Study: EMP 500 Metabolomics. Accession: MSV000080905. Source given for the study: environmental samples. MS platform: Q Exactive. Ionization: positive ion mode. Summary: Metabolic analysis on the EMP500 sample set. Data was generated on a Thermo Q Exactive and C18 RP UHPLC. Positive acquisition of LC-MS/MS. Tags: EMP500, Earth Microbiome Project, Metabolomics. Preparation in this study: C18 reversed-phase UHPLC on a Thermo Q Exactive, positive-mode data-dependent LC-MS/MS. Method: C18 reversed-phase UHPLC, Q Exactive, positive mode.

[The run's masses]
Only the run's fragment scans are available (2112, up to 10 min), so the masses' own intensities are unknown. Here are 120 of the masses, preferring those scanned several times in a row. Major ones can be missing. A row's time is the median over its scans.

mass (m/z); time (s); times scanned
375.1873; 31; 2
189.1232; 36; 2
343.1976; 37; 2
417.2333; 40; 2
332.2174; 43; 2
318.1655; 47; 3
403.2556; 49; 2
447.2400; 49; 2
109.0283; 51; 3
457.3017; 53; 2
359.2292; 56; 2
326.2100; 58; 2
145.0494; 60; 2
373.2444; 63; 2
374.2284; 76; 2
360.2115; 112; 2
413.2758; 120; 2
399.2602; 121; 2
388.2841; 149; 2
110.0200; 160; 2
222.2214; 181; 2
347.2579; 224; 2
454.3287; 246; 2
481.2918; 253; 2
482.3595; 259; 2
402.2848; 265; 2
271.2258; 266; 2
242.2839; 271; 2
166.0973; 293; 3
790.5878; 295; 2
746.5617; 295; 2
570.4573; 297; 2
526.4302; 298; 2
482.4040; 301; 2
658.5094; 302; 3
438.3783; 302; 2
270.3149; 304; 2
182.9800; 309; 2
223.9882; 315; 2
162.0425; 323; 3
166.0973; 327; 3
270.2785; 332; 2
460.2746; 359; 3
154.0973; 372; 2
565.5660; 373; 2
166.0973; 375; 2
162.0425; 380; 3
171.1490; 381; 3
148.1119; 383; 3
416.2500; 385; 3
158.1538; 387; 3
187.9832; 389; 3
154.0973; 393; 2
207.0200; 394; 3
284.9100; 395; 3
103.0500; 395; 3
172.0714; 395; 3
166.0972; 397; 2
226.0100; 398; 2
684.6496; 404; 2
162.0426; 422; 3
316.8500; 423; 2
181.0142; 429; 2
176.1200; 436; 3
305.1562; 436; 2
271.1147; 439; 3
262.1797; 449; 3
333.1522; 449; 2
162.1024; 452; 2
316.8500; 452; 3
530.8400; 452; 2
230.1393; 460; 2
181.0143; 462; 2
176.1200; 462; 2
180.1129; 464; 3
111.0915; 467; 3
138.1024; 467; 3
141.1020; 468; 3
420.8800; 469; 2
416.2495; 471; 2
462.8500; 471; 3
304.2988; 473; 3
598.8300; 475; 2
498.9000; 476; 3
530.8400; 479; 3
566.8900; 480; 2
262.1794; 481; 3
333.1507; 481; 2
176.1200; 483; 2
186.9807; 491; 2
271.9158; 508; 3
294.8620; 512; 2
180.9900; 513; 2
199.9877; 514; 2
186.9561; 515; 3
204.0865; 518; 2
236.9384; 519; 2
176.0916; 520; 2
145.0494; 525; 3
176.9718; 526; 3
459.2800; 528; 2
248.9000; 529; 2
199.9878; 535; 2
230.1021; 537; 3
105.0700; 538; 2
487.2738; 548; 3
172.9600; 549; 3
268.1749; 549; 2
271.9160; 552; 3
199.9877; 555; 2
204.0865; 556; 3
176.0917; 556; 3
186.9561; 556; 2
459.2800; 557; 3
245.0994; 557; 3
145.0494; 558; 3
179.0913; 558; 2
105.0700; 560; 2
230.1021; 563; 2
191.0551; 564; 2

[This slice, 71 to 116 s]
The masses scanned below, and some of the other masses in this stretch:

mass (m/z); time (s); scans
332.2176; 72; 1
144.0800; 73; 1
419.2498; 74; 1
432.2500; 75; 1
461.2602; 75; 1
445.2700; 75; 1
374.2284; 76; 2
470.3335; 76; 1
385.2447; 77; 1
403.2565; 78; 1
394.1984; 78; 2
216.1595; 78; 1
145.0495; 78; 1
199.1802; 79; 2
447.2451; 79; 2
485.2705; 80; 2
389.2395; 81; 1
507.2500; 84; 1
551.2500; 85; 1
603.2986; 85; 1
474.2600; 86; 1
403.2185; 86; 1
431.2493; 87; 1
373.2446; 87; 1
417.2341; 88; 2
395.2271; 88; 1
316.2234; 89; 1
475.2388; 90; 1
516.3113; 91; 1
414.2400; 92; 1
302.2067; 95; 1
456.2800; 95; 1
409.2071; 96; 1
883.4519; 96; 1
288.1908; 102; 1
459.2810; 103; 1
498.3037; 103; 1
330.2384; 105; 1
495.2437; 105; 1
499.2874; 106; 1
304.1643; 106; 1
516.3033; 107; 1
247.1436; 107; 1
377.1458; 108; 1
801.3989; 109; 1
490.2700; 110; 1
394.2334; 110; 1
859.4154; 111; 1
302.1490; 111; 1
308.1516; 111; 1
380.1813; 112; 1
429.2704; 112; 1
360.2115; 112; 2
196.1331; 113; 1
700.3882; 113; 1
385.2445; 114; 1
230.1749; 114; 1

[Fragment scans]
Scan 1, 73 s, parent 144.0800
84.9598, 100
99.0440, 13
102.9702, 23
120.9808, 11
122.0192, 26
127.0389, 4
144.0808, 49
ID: Tentative composition C10H10N+. Possibly formed in the source. Some main peaks are unassigned, so the spectrum may be mixed.

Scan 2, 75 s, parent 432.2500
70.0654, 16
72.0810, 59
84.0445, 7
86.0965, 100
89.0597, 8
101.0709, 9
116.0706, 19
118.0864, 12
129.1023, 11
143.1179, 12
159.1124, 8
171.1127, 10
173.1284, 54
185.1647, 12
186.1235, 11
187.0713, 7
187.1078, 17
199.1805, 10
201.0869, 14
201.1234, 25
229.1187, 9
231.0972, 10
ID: Small ions: 173.1284 C8H17N2O2+, 171.1127 C8H15N2O2+, 143.1179 C7H15N2O+, 129.1023 C6H13N2O+, 118.0864 C5H12NO2+, 116.0706 C5H10NO2+, 101.0709 C4H9N2O+, 89.0597 C4H9O2+, 86.0965 C5H12N+, 84.0445 C4H6NO+, 72.0810 C4H10N+, 70.0654 C4H8N+. Often a marker: 86.0965 (leucine or isoleucine immonium), 70.0654 (proline immonium); isomers are possible.

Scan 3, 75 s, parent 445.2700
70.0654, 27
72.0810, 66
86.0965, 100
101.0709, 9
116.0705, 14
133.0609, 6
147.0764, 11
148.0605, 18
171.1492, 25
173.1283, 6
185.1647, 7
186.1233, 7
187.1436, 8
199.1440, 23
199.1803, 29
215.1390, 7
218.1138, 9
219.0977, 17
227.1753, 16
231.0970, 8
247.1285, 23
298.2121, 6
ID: Tentative formulas, best first: C25H37N2O5+ 0.38. Small ions: 171.1492 C9H19N2O+, 147.0764 C5H11N2O3+, 116.0705 C5H10NO2+, 101.0709 C4H9N2O+, 86.0965 C5H12N+, 72.0810 C4H10N+, 70.0654 C4H8N+. Often a marker: 86.0965 (leucine or isoleucine immonium), 70.0654 (proline immonium); isomers are possible.

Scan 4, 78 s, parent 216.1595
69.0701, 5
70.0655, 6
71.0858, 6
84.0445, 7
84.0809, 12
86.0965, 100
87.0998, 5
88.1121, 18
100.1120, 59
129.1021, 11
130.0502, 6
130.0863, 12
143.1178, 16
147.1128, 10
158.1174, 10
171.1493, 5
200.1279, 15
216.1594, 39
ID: Ion C11H22NO3+, likely [M+H]+ of C11H21NO3; structure open. Class: Carboxylic acids and derivatives.
Fragment ions:
- 69.0701 = C5H9+ (C6H13NO3 lost)
- 70.0655 = C4H8N+ (C7H14O3 lost)
- 71.0858 = C5H11+ (C6H11NO3 lost)
- 84.0445 = C4H6NO+ (C7H16O2 lost)
- 84.0809 = C5H10N+ (C6H12O3 lost)
- 86.0965 = C5H12N+ (C6H10O3 lost)
- 88.1121 = C5H14N+ (C6H8O3 lost)
- 100.1120 = C6H14N+ (C5H8O3 lost)
- 130.0502 = C5H8NO3+ (C6H14 lost)
- 130.0863 = C6H12NO2+ (C5H10O lost)
- 158.1174 = C8H16NO2+ (C3H6O lost)
- 200.1279 = C10H18NO3+ (CH4 lost)
- 216.1594 = C11H22NO3+ (precursor)

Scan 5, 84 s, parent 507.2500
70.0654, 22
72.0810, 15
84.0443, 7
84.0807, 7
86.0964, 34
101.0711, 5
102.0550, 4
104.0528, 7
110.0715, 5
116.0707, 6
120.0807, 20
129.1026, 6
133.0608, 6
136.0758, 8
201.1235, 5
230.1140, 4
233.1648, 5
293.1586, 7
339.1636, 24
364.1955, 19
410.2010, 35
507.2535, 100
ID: Small ions: 136.0758 C8H10NO+, 129.1026 C6H13N2O+, 120.0807 C8H10N+, 116.0707 C5H10NO2+, 102.0550 C4H8NO2+, 101.0711 C4H9N2O+, 86.0964 C5H12N+, 84.0807 C5H10N+, 84.0443 C4H6NO+, 72.0810 C4H10N+, 70.0654 C4H8N+. Often a marker: 136.0758 (tyrosine immonium), 120.0807 (phenylalanine immonium), 86.0964 (leucine or isoleucine immonium); isomers are possible.

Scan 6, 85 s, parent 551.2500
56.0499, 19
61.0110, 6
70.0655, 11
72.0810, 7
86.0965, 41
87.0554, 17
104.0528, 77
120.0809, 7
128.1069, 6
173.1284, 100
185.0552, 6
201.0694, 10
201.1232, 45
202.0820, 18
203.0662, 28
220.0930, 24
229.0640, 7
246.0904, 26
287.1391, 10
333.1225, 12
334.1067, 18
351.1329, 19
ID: Tentatively CCC(C)C(NC(=O)C(N)CO)C(=O)NC(CCSC)C(=O)NC(CC(N)=O)C(=O)NC(CO)C(=O)O or a related isomer (C21H38N6O9S, [M+H]+).
Fragment ions:
- 56.0499 = C3H6N+
- 61.0110 = C2H5S+
- 70.0655 = C4H8N+
- 72.0810 = C4H10N+
- 86.0965 = C5H12N+
- 87.0554 = C3H7N2O+
- 104.0528 = C4H10NS+
- 120.0809 = C8H10N+
- 128.1069 = C7H14NO+
- 173.1284 = C8H17N2O2+
- 185.0552 = C7H9N2O4+
- 201.1232 = C9H17N2O3+
- 202.0820 = C7H12N3O4+
- 203.0662 = C7H11N2O5+
- 220.0930 = C7H14N3O5+
- 334.1067 = C12H20N3O6S+
- 351.1329 = C12H23N4O6S+
Possible structures for C21H38N6O9S [M+H]+ (probability):
- 0.18 CCC(C)C(NC(=O)C(N)CO)C(=O)NC(CCSC)C(=O)NC(CC(N)=O)C(=O)NC(CO)C(=O)O
- 0.82 something else

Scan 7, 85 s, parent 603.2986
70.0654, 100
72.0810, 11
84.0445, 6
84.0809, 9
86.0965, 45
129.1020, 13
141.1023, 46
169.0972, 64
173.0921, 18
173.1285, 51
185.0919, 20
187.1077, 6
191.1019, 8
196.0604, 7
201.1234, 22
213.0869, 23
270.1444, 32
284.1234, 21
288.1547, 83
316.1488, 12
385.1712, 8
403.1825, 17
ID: Tentative formulas, best first: C25H43N6O11+ 0.10. Small ions: 173.1285 C8H17N2O2+, 173.0921 C7H13N2O3+, 169.0972 C8H13N2O2+, 141.1023 C7H13N2O+, 86.0965 C5H12N+, 84.0809 C5H10N+, 84.0445 C4H6NO+, 72.0810 C4H10N+, 70.0654 C4H8N+. Often a marker: 86.0965 (leucine or isoleucine immonium), 70.0654 (proline immonium); isomers are possible.

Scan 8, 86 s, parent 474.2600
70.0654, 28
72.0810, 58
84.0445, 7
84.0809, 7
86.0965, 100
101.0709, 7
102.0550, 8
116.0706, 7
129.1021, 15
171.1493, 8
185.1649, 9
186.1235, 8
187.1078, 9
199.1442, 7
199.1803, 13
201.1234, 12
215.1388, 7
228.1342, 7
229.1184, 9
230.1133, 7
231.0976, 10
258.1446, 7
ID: Tentative formulas, best first: C25H36N3O6+ 0.15. Small ions: 171.1493 C9H19N2O+, 129.1021 C6H13N2O+, 116.0706 C5H10NO2+, 102.0550 C4H8NO2+, 101.0709 C4H9N2O+, 86.0965 C5H12N+, 84.0809 C5H10N+, 84.0445 C4H6NO+, 72.0810 C4H10N+, 70.0654 C4H8N+. Often a marker: 86.0965 (leucine or isoleucine immonium), 70.0654 (proline immonium); isomers are possible.

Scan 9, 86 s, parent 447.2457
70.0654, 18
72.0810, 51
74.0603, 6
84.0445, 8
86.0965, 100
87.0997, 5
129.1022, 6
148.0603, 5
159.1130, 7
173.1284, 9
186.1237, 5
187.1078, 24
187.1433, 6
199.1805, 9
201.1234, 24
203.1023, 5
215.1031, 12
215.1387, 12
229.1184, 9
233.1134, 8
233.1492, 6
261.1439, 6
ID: Ion C19H35N4O8+, likely [M+H]+ of C19H34N4O8; structure open.
Fragment ions:
- 70.0654 = C4H8N+
- 72.0810 = C4H10N+
- 74.0603 = C3H8NO+
- 84.0445 = C4H6NO+
- 86.0965 = C5H12N+
- 129.1022 = C6H13N2O+
- 148.0603 = C5H10NO4+
- 159.1130 = C7H15N2O2+
- 173.1284 = C8H17N2O2+
- 186.1237 = C8H16N3O2+
- 187.1078 = C8H15N2O3+
- 187.1433 = C9H19N2O2+
- 199.1805 = C11H23N2O+
- 201.1234 = C9H17N2O3+
- 203.1023 = C8H15N2O4+
- 215.1031 = C9H15N2O4+
- 215.1387 = C10H19N2O3+
- 229.1184 = C10H17N2O4+
- 233.1134 = C9H17N2O5+
- 233.1492 = C10H21N2O4+
- 261.1439 = C11H21N2O5+ (C8H14N2O3 lost)

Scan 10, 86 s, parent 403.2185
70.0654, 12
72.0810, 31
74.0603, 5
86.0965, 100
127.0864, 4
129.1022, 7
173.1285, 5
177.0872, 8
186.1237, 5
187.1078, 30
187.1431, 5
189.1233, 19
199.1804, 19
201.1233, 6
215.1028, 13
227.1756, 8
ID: Ion C17H31N4O7+, likely [M+H]+ of C17H30N4O7; structure open.
Fragment ions:
- 70.0654 = C4H8N+
- 72.0810 = C4H10N+
- 74.0603 = C3H8NO+
- 86.0965 = C5H12N+
- 127.0864 = C6H11N2O+
- 129.1022 = C6H13N2O+
- 173.1285 = C8H17N2O2+
- 177.0872 = C6H13N2O4+
- 186.1237 = C8H16N3O2+
- 187.1078 = C8H15N2O3+
- 189.1233 = C8H17N2O3+
- 199.1804 = C11H23N2O+
- 201.1233 = C9H17N2O3+
- 215.1028 = C9H15N2O4+ (C8H16N2O3 lost)
- 227.1756 = C12H23N2O2+ (C5H8N2O5 lost)

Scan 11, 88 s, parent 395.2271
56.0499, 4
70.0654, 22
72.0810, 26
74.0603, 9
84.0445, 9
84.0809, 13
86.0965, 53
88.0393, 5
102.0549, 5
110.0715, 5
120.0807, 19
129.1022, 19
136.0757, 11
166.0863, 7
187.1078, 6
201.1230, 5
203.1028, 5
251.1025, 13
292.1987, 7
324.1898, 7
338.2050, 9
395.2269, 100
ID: Small ions: 136.0757 C8H10NO+, 129.1022 C6H13N2O+, 120.0807 C8H10N+, 102.0549 C4H8NO2+, 88.0393 C3H6NO2+, 86.0965 C5H12N+, 84.0809 C5H10N+, 84.0445 C4H6NO+, 74.0603 C3H8NO+, 72.0810 C4H10N+, 70.0654 C4H8N+, 56.0499 C3H6N+. Often a marker: 136.0757 (tyrosine immonium), 120.0807 (phenylalanine immonium), 86.0965 (leucine or isoleucine immonium); isomers are possible.

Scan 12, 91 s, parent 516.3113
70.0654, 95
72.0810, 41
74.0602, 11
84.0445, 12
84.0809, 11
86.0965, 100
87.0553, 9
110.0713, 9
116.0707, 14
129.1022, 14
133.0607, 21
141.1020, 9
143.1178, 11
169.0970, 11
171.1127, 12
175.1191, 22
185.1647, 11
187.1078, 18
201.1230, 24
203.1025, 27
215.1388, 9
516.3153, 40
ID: Small ions: 143.1178 C7H15N2O+, 129.1022 C6H13N2O+, 116.0707 C5H10NO2+, 110.0713 C5H8N3+, 87.0553 C3H7N2O+, 86.0965 C5H12N+, 84.0809 C5H10N+, 84.0445 C4H6NO+, 74.0602 C3H8NO+, 72.0810 C4H10N+, 70.0654 C4H8N+. Often a marker: 86.0965 (leucine or isoleucine immonium), 70.0654 (proline immonium); isomers are possible.

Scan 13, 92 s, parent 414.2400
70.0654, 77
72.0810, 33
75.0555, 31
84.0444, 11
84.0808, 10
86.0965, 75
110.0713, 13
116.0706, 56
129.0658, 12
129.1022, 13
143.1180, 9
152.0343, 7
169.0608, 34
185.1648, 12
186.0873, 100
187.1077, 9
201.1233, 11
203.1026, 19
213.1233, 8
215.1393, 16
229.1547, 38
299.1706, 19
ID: Small ions: 169.0608 C7H9N2O3+, 143.1180 C7H15N2O+, 129.1022 C6H13N2O+, 129.0658 C5H9N2O2+, 116.0706 C5H10NO2+, 110.0713 C5H8N3+, 86.0965 C5H12N+, 84.0808 C5H10N+, 84.0444 C4H6NO+, 75.0555 C2H7N2O+, 72.0810 C4H10N+, 70.0654 C4H8N+. Often a marker: 86.0965 (leucine or isoleucine immonium), 70.0654 (proline immonium); isomers are possible.

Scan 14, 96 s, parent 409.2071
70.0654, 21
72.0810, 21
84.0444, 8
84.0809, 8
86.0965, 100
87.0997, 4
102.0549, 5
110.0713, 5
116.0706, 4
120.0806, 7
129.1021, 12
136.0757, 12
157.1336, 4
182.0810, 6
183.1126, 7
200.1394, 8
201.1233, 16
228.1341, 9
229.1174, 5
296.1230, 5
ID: Tentatively Asn-Ile-Tyr, CCC(C)C(NC(=O)C(N)CC(N)=O)C(=O)NC(Cc1ccc(O)cc1)C(=O)O or a related isomer (C19H28N4O6, [M+H]+). Class: Polypeptides.
Fragment ions:
- 70.0654 = C4H8N+
- 72.0810 = C4H10N+
- 84.0444 = C4H6NO+
- 84.0809 = C5H10N+
- 86.0965 = C5H12N+
- 102.0549 = C4H8NO2+
- 110.0713 = C5H8N3+
- 116.0706 = C5H10NO2+
- 120.0806 = C8H10N+
- 129.1021 = C6H13N2O+
- 136.0757 = C8H10NO+
- 157.1336 = C8H17N2O+
- 182.0810 = C9H12NO3+
- 183.1126 = C9H15N2O2+
- 200.1394 = C9H18N3O2+
- 201.1233 = C9H17N2O3+
- 228.1341 = C10H18N3O3+ (C9H11NO3 lost)
- 229.1174 = C10H17N2O4+ (C9H12N2O2 lost)
- 296.1230 = C13H18N3O5+ (C6H11NO lost)
Possible structures for C19H28N4O6 [M+H]+ (probability):
- 0.17 Asn-Ile-Tyr, CCC(C)C(NC(=O)C(N)CC(N)=O)C(=O)NC(Cc1ccc(O)cc1)C(=O)O
- 0.04 Asn-Leu-Tyr, CC(C)CC(NC(=O)C(N)CC(N)=O)C(=O)NC(Cc1ccc(O)cc1)C(=O)O
- 0.04 Ile-Asn-Tyr, CCC(C)C(N)C(=O)NC(CC(N)=O)C(=O)NC(Cc1ccc(O)cc1)C(=O)O
- 0.75 something else

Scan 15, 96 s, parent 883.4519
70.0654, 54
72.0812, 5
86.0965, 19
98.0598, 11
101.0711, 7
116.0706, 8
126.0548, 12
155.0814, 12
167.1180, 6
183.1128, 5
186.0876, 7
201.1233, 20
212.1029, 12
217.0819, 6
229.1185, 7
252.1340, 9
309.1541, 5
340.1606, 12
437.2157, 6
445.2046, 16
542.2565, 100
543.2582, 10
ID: Small ions: 167.1180 C9H15N2O+, 155.0814 C7H11N2O2+, 126.0548 C6H8NO2+, 116.0706 C5H10NO2+, 101.0711 C4H9N2O+, 86.0965 C5H12N+, 70.0654 C4H8N+. Often a marker: 86.0965 (leucine or isoleucine immonium), 70.0654 (proline immonium); isomers are possible.

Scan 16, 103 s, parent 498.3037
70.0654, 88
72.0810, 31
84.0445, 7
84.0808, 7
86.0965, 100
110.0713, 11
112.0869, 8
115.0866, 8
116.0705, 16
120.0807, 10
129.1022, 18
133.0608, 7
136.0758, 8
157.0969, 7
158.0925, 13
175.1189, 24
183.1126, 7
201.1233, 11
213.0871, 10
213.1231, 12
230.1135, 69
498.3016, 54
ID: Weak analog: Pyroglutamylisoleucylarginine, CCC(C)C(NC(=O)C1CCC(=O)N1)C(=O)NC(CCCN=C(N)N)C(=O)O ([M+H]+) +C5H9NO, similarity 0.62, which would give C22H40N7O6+. Small ions: 158.0925 C6H12N3O2+, 136.0758 C8H10NO+, 129.1022 C6H13N2O+, 120.0807 C8H10N+, 116.0705 C5H10NO2+, 115.0866 C5H11N2O+, 112.0869 C5H10N3+, 110.0713 C5H8N3+, 86.0965 C5H12N+, 84.0808 C5H10N+, 84.0445 C4H6NO+, 72.0810 C4H10N+, 70.0654 C4H8N+. Often a marker: 86.0965 (leucine or isoleucine immonium), 70.0654 (proline immonium); isomers are possible.

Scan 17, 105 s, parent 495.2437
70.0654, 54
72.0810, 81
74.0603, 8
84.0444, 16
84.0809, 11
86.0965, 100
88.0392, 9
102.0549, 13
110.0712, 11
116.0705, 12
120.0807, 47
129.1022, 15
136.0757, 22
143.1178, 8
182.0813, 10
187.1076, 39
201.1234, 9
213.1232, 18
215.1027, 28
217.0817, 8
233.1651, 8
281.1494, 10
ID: Tentative composition C23H35N4O8+.
Fragment ions:
- 70.0654 = C4H8N+
- 72.0810 = C4H10N+
- 74.0603 = C3H8NO+
- 84.0444 = C4H6NO+
- 84.0809 = C5H10N+
- 86.0965 = C5H12N+
- 88.0392 = C3H6NO2+
- 102.0549 = C4H8NO2+
- 110.0712 = C5H8N3+
- 116.0705 = C5H10NO2+
- 120.0807 = C8H10N+
- 129.1022 = C6H13N2O+
- 136.0757 = C8H10NO+
- 143.1178 = C7H15N2O+
- 182.0813 = C9H12NO3+
- 187.1076 = C8H15N2O3+
- 201.1234 = C9H17N2O3+
- 213.1232 = C10H17N2O3+
- 215.1027 = C9H15N2O4+
- 217.0817 = C8H13N2O5+
- 233.1651 = C14H21N2O+
- 281.1494 = C14H21N2O4+

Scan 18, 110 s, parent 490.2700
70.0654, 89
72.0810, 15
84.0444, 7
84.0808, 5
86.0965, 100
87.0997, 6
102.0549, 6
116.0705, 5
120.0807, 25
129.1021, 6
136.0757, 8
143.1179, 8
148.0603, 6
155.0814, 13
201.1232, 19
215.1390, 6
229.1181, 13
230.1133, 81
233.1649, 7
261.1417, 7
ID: Tentative formulas, best first: C29H36N3O4+ 0.35. Small ions: 155.0814 C7H11N2O2+, 143.1179 C7H15N2O+, 136.0757 C8H10NO+, 120.0807 C8H10N+, 116.0705 C5H10NO2+, 102.0549 C4H8NO2+, 86.0965 C5H12N+, 84.0808 C5H10N+, 84.0444 C4H6NO+, 72.0810 C4H10N+, 70.0654 C4H8N+. Often a marker: 120.0807 (phenylalanine immonium), 86.0965 (leucine or isoleucine immonium), 70.0654 (proline immonium); isomers are possible.

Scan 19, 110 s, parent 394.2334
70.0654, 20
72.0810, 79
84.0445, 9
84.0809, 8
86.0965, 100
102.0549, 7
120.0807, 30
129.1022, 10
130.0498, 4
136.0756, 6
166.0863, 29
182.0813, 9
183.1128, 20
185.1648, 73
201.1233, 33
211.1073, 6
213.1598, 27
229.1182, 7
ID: Tentatively Val-Leu-Tyr, CC(C)CC(NC(=O)C(N)C(C)C)C(=O)NC(Cc1ccc(O)cc1)C(=O)O or a related isomer (C20H31N3O5, [M+H]+). Class: Polypeptides.
Fragment ions:
- 70.0654 = C4H8N+
- 72.0810 = C4H10N+
- 84.0445 = C4H6NO+
- 84.0809 = C5H10N+
- 86.0965 = C5H12N+
- 102.0549 = C4H8NO2+
- 120.0807 = C8H10N+
- 129.1022 = C6H13N2O+
- 130.0498 = C5H8NO3+
- 136.0756 = C8H10NO+
- 166.0863 = C9H12NO2+
- 182.0813 = C9H12NO3+
- 183.1128 = C9H15N2O2+
- 185.1648 = C10H21N2O+
- 201.1233 = C9H17N2O3+ (C11H15NO2 lost)
- 211.1073 = C10H15N2O3+ (C10H17NO2 lost)
- 213.1598 = C11H21N2O2+ (C9H11NO3 lost)
- 229.1182 = C10H17N2O4+ (C10H15NO lost)

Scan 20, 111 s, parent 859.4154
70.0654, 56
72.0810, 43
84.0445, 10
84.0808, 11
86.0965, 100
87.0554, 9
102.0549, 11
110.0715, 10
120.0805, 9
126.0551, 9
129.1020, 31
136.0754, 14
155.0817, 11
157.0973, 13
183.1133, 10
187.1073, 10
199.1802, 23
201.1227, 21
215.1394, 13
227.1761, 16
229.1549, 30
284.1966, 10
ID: Small ions: 157.0973 C7H13N2O2+, 155.0817 C7H11N2O2+, 126.0551 C6H8NO2+, 120.0805 C8H10N+, 102.0549 C4H8NO2+, 87.0554 C3H7N2O+, 86.0965 C5H12N+, 84.0808 C5H10N+, 84.0445 C4H6NO+, 72.0810 C4H10N+, 70.0654 C4H8N+. Often a marker: 86.0965 (leucine or isoleucine immonium), 70.0654 (proline immonium); isomers are possible.

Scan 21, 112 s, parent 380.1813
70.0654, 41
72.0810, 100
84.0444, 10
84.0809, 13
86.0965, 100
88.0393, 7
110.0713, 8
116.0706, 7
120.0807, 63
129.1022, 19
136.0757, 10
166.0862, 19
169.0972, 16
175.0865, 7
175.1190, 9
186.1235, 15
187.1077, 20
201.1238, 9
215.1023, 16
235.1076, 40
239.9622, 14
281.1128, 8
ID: Tentatively Val-Asp-Phe, CC(C)C(N)C(=O)NC(CC(=O)O)C(=O)NC(Cc1ccccc1)C(=O)O or a related isomer (C18H25N3O6, [M+H]+). Class: Polypeptides.
Fragment ions:
- 70.0654 = C4H8N+
- 72.0810 = C4H10N+
- 84.0444 = C4H6NO+
- 84.0809 = C5H10N+
- 86.0965 = C5H12N+
- 88.0393 = C3H6NO2+
- 110.0713 = C5H8N3+
- 116.0706 = C5H10NO2+
- 120.0807 = C8H10N+
- 129.1022 = C6H13N2O+
- 136.0757 = C8H10NO+
- 166.0862 = C9H12NO2+
- 169.0972 = C8H13N2O2+
- 175.0865 = C10H11N2O+
- 186.1235 = C8H16N3O2+ (C10H10O4 lost)
- 187.1077 = C8H15N2O3+ (C10H11NO3 lost)
- 201.1238 = C9H17N2O3+ (C9H9NO3 lost)
- 215.1023 = C9H15N2O4+ (C9H11NO2 lost)
- 235.1076 = C12H15N2O3+ (C6H11NO3 lost)
- 281.1128 = C13H17N2O5+ (C5H9NO lost)

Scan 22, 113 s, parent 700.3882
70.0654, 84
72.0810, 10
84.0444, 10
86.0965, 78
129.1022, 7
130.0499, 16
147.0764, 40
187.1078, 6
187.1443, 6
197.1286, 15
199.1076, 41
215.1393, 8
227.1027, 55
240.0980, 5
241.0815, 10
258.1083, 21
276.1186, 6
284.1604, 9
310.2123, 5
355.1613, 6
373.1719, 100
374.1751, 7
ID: Small ions: 147.0764 C5H11N2O3+, 130.0499 C5H8NO3+, 129.1022 C6H13N2O+, 86.0965 C5H12N+, 84.0444 C4H6NO+, 72.0810 C4H10N+, 70.0654 C4H8N+. Often a marker: 86.0965 (leucine or isoleucine immonium), 70.0654 (proline immonium); isomers are possible.

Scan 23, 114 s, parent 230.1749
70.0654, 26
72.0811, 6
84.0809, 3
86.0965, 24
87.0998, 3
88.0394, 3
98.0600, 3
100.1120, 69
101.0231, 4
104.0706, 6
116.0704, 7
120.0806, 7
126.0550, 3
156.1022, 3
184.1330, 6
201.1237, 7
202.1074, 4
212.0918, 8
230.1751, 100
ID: Ion C12H24NO3+, likely [M+H]+ of C12H23NO3; structure open.
Fragment ions:
- 70.0654 = C4H8N+ (C8H16O3 lost)
- 72.0811 = C4H10N+ (C8H14O3 lost)
- 84.0809 = C5H10N+ (C7H14O3 lost)
- 86.0965 = C5H12N+ (C7H12O3 lost)
- 88.0394 = C3H6NO2+ (C9H18O lost)
- 98.0600 = C5H8NO+ (C7H16O2 lost)
- 100.1120 = C6H14N+ (C6H10O3 lost)
- 101.0231 = C4H5O3+ (C8H19N lost)
- 104.0706 = C4H10NO2+ (C8H14O lost)
- 116.0704 = C5H10NO2+ (C7H14O lost)
- 120.0806 = C8H10N+
- 126.0550 = C6H8NO2+
- 156.1022 = C8H14NO2+ (C4H10O lost)
- 184.1330 = C10H18NO2+ (C2H6O lost)
- 230.1751 = C12H24NO3+ (precursor)

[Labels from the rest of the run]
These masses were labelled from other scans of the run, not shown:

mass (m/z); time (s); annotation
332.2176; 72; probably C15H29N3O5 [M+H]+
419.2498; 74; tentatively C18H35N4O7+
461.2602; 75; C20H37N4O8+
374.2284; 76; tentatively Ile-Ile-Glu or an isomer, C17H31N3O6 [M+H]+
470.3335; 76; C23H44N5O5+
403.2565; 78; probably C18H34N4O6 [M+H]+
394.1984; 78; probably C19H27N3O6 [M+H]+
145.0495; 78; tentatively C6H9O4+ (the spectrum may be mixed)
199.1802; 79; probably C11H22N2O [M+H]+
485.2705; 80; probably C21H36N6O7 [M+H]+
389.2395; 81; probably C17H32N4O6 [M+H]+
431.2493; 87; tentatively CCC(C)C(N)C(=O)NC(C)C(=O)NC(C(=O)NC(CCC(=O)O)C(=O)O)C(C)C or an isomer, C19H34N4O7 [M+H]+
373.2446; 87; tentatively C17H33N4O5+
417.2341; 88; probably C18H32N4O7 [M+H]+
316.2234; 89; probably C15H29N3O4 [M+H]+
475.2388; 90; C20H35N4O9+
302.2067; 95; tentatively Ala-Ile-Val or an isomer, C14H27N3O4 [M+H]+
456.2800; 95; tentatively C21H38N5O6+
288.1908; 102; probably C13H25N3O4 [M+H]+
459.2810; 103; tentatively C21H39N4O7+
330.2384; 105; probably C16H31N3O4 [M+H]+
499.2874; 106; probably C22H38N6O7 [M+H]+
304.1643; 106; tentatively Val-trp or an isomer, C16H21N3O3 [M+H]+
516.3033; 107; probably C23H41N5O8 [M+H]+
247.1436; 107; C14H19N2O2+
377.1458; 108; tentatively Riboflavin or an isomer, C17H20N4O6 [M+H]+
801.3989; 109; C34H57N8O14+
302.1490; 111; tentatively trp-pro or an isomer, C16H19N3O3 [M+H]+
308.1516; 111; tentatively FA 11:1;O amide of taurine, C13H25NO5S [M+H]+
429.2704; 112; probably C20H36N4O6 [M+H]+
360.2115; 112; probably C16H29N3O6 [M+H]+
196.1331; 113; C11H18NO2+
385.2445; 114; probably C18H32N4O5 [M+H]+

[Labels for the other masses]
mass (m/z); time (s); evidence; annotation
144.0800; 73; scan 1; tentatively C10H10N+ (the spectrum may be mixed)
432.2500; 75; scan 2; not assigned
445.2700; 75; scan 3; not assigned
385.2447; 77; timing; probably [M+H-H2O]+ of the molecule that gives 403.2565 (C18H34N4O6)
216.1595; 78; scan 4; probably C11H21NO3 [M+H]+
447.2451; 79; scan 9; probably C19H34N4O8 [M+H]+
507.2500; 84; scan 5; not assigned
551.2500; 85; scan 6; tentatively CCC(C)C(NC(=O)C(N)CO)C(=O)NC(CCSC)C(=O)NC(CC(N)=O)C(=O)NC(CO)C(=O)O or an isomer, C21H38N6O9S [M+H]+
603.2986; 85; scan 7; not assigned
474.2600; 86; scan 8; not assigned
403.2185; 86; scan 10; probably C17H30N4O7 [M+H]+
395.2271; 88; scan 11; not assigned
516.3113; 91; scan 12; not assigned
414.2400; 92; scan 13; not assigned
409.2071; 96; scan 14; tentatively Asn-Ile-Tyr or an isomer, C19H28N4O6 [M+H]+
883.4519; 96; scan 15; not assigned
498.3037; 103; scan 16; not assigned
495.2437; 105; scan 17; tentatively C23H35N4O8+
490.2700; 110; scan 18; not assigned
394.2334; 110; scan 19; tentatively Val-Leu-Tyr or an isomer, C20H31N3O5 [M+H]+
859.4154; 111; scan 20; not assigned
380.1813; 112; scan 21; tentatively Val-Asp-Phe or an isomer, C18H25N3O6 [M+H]+
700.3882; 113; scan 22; not assigned
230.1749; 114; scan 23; probably C12H23NO3 [M+H]+

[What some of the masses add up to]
- At 78 s, 2 masses probably come from one molecule, C18H34N4O6: 403.2565 [M+H]+ and 385.2447 [M+H-H2O]+.